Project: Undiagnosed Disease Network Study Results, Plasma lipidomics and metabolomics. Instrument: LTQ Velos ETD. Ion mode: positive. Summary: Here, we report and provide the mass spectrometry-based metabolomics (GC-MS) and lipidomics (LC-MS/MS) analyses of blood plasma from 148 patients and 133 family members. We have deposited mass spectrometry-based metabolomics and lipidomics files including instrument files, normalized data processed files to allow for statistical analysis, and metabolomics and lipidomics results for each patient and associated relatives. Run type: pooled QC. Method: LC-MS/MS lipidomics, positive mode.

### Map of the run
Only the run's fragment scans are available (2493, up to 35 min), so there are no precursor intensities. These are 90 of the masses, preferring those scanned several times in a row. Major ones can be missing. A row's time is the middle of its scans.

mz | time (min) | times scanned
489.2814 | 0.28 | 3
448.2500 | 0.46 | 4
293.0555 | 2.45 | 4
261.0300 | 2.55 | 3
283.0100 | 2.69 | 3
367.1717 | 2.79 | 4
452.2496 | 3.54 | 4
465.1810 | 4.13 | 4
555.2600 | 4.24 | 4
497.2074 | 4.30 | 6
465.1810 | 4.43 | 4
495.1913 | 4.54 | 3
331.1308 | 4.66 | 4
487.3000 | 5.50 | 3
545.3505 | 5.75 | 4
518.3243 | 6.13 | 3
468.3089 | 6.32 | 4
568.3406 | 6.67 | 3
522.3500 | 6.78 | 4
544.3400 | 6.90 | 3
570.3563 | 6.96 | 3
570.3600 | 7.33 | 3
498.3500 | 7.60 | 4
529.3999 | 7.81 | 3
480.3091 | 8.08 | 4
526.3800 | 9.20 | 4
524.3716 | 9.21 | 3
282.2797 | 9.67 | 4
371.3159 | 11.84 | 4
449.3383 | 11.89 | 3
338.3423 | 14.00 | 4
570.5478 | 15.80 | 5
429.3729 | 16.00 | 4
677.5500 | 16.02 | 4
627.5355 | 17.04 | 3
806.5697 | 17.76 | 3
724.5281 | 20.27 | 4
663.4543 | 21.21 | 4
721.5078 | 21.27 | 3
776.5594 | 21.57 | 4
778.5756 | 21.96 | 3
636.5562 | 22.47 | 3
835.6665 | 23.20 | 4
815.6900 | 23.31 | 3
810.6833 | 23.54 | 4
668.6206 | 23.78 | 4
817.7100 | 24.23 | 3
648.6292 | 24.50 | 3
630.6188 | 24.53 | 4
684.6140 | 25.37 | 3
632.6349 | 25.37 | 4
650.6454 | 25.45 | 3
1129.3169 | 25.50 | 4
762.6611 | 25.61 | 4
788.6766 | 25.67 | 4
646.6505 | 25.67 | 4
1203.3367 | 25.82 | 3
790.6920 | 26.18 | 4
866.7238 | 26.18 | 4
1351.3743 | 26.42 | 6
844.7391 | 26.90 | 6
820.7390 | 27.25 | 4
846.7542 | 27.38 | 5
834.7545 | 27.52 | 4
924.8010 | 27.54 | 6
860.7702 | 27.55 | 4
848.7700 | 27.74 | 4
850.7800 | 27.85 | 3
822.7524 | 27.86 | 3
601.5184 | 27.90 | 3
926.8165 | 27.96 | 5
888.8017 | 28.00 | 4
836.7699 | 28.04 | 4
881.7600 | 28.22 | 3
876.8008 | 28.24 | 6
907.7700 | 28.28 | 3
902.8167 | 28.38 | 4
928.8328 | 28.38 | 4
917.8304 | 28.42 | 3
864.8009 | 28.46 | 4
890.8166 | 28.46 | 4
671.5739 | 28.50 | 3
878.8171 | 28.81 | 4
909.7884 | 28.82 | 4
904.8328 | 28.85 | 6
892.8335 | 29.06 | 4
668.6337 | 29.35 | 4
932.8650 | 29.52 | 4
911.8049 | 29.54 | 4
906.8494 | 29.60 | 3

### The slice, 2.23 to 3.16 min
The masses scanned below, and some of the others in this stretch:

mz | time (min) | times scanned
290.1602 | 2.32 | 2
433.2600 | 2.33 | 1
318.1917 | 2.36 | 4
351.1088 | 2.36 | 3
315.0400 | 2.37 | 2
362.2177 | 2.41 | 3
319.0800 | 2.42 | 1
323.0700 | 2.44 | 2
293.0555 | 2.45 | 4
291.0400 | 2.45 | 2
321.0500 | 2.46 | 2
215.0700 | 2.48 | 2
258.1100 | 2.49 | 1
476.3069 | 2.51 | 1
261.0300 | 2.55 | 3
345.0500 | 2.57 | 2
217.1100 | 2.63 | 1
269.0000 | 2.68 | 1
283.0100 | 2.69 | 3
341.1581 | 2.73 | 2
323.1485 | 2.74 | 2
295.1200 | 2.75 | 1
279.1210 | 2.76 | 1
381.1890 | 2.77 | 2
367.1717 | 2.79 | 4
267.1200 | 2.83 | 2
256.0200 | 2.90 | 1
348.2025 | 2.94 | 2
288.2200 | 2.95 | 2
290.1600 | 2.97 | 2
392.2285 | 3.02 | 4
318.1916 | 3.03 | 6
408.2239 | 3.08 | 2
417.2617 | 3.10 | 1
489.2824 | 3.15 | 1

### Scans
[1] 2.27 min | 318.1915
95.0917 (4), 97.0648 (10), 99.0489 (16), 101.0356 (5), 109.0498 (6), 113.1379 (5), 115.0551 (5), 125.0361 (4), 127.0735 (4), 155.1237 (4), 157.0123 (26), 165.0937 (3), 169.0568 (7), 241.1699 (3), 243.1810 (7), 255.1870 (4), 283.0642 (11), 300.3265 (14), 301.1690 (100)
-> Composition C15H28NO6+; not identified further. A better scan would help confirm this.

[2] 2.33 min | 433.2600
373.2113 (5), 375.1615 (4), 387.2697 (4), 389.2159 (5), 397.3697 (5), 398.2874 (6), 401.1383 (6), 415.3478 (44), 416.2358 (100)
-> Tentative composition C26H33N4O2+.
Assigned peaks: m/z 416.2358 C26H30N3O2+

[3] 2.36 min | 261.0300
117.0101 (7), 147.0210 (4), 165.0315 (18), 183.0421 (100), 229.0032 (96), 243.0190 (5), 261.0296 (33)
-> Likely metal adduct ion.

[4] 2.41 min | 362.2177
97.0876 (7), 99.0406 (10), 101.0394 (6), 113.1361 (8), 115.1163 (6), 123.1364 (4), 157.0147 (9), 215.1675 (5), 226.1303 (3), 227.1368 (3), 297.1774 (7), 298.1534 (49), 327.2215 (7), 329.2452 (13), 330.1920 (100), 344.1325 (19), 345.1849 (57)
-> Composition C17H32NO7+; not identified further. A better scan would help confirm this.

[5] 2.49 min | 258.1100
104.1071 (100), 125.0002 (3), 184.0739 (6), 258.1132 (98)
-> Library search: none. Candidate ion formulas, none certain: C8H21NO6P+, score 0.59; C10H21KNO4+, score 0.13. Assuming C8H21NO6P+: fragment formulas: 184.0739 C5H15NO4P+, 104.1071 C5H14NO+.

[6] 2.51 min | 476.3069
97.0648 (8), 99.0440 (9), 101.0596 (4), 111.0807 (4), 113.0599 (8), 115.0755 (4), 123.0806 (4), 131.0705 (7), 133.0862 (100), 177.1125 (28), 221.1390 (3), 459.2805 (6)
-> Likely decaethylene glycol, OCCOCCOCCOCCOCCOCCOCCOCCOCCOCCO (C20H42O11, [M+NH4]+). Class: Organooxygen compounds.
Structure candidates for C20H42O11 [M+NH4]+, most likely first: decaethylene glycol, OCCOCCOCCOCCOCCOCCOCCOCCOCCOCCO: 0.83; other: 0.17
Assigned peaks: m/z 97.0648 C6H9O+; m/z 99.0440 C5H7O2+; m/z 113.0599 C6H9O2+; m/z 131.0705 C6H11O3+; m/z 133.0862 C6H13O3+ from *CCOCCOCCO; m/z 177.1125 C8H17O4+ from *CCOCCOCCOCCO; m/z 459.2805 C20H43O11+

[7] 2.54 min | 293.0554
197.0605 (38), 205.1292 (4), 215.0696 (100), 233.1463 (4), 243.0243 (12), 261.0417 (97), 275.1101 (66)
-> Likely inorganic or metal-containing ion. A better scan would help confirm this.

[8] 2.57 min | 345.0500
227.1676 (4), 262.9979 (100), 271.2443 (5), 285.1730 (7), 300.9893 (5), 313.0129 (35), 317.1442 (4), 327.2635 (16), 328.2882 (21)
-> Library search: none. Candidate ion formulas, none certain: C11H13N4O7S+, score 0.24.

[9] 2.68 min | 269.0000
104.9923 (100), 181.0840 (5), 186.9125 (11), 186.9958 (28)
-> Probably not a sample metabolite as such: salt cluster ion, C6H9O6Na4+. A better scan would help confirm this.

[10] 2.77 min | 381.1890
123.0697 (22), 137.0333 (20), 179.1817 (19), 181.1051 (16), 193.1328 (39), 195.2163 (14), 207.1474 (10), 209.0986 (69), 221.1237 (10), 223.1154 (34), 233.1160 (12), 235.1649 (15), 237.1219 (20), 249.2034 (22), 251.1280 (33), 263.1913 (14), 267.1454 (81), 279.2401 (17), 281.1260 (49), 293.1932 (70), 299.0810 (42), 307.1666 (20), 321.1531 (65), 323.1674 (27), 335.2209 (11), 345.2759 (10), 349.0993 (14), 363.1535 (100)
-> Tentative composition C18H30NaO7+. A better scan would help confirm this.

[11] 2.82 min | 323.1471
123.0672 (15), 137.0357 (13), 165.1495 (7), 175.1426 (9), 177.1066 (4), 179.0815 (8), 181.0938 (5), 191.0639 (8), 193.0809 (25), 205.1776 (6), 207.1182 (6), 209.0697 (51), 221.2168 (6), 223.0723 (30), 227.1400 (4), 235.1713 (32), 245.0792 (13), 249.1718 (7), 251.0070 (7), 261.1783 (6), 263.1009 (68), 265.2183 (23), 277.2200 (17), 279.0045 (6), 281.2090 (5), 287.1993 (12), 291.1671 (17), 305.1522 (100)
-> Tentative composition C15H24NaO6+. A better scan would help confirm this.

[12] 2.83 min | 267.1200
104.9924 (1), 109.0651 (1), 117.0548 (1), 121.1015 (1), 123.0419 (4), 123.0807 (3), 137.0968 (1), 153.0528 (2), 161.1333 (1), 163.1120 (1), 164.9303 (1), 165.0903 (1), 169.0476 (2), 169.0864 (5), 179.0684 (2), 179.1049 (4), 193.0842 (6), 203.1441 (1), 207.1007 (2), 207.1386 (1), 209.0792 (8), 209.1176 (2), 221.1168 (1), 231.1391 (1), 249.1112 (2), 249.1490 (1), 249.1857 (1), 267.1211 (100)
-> Ion C12H20NaO5+, likely [M+Na]+ of C12H20O5; structure open.
Assigned peaks: m/z 109.0651 C7H9O+; m/z 117.0548 C5H9O3+; m/z 121.1015 C9H13+; m/z 123.0419 C5H8NaO2+; m/z 123.0807 C8H11O+; m/z 137.0968 C9H13O+; m/z 153.0528 C6H10NaO3+; m/z 163.1120 C11H15O+; m/z 165.0903 C10H13O2+; m/z 169.0476 C6H10NaO4+; m/z 169.0864 C9H13O3+; m/z 179.0684 C8H12NaO3+; m/z 179.1049 C9H16NaO2+; m/z 193.0842 C9H14NaO3+; m/z 209.0792 C9H14NaO4+; m/z 209.1176 C12H17O3+; m/z 249.1112 C12H18NaO4+; m/z 267.1211 C12H20NaO5+ precursor

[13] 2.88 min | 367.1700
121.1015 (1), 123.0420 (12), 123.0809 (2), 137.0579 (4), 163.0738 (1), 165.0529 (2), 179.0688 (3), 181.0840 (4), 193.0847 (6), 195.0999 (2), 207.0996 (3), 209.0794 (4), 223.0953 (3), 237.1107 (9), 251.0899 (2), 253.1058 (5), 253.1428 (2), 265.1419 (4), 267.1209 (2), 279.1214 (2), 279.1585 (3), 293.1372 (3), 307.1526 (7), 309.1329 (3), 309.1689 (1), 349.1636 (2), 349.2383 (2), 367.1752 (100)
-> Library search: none. No formula scored well. Low-mass fragments fit 123.0809 C8H11O+, 121.1015 C9H13+.

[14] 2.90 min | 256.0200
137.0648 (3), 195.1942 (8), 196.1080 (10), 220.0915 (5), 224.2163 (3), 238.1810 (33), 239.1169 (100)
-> Tentative composition C9H10N3O2S2+. A better scan would help confirm this. Much of the strong signal is not assigned to this ion.

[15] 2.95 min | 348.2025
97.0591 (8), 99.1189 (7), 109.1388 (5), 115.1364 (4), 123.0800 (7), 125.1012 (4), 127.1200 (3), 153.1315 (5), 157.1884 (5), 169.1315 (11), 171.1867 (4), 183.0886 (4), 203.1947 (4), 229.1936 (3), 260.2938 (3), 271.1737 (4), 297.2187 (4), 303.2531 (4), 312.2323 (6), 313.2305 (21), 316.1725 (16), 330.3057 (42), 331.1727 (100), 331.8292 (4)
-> Tentative composition C16H30NO7+. A better scan would help confirm this.

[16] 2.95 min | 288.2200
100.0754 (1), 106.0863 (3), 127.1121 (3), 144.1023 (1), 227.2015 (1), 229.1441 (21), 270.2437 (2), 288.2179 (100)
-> Tentative composition C15H30NO4+.
Assigned peaks: m/z 100.0754 C5H10NO+; m/z 106.0863 C4H12NO2+; m/z 127.1121 C8H15O+; m/z 144.1023 C7H14NO2+; m/z 227.2015 C14H27O2+; m/z 229.1441 C12H21O4+; m/z 288.2179 C15H30NO4+ precursor

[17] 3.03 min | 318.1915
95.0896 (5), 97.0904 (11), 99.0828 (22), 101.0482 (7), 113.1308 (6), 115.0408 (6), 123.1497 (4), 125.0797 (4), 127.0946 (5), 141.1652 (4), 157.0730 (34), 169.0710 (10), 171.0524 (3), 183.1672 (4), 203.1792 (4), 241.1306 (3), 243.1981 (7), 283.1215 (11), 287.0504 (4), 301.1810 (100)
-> Composition C15H28NO6+; not identified further. A better scan would help confirm this. Much of the strong signal is not assigned to this ion.

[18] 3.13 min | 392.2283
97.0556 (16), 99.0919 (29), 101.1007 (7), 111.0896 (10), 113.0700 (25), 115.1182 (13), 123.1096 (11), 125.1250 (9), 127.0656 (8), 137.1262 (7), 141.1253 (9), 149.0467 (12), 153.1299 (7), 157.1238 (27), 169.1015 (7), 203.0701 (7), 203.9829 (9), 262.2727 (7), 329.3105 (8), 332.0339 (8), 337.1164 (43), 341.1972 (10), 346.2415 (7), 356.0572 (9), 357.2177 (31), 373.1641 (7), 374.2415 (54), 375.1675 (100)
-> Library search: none. No formula scored well. Low-mass fragments fit 169.1015 C13H13+, 99.0919 C5H11N2+.

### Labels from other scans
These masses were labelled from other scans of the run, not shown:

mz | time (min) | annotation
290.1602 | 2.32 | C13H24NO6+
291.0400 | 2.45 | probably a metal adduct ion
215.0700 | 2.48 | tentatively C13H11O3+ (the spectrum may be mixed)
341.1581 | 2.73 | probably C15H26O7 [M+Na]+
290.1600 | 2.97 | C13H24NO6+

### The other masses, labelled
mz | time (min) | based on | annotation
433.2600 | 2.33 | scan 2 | tentatively C26H33N4O2+
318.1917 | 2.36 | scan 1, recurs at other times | probably C15H28NO6+ (perhaps background, or a peak's tail)
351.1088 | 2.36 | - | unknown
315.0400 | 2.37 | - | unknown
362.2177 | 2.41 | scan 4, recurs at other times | probably C17H32NO7+ (perhaps background, or a peak's tail)
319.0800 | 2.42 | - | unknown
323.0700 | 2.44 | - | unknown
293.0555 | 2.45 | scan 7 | probably an inorganic or metal-containing ion
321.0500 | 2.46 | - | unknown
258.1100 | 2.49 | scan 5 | unknown
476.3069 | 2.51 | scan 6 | likely decaethylene glycol, C20H42O11 [M+NH4]+, usually a lab contaminant
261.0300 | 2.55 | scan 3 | probably a metal adduct ion
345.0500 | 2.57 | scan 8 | unknown
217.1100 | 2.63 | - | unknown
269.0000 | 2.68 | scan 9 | probably a salt cluster ion
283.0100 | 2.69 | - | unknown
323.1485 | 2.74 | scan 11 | tentatively C15H24NaO6+
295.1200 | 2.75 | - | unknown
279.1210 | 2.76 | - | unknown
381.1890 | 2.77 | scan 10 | tentatively C18H30NaO7+
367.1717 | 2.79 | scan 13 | unknown
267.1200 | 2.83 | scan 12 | probably C12H20O5 [M+Na]+
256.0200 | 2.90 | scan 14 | tentatively C9H10N3O2S2+ (the spectrum may be mixed)
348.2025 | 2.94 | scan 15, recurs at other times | tentatively C16H30NO7+ (perhaps background, or a peak's tail)
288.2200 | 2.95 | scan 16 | tentatively C15H30NO4+
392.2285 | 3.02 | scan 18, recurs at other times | unknown (perhaps background, or a peak's tail)
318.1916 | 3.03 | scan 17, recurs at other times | probably C15H28NO6+ (the spectrum may be mixed) (perhaps background, or a peak's tail)
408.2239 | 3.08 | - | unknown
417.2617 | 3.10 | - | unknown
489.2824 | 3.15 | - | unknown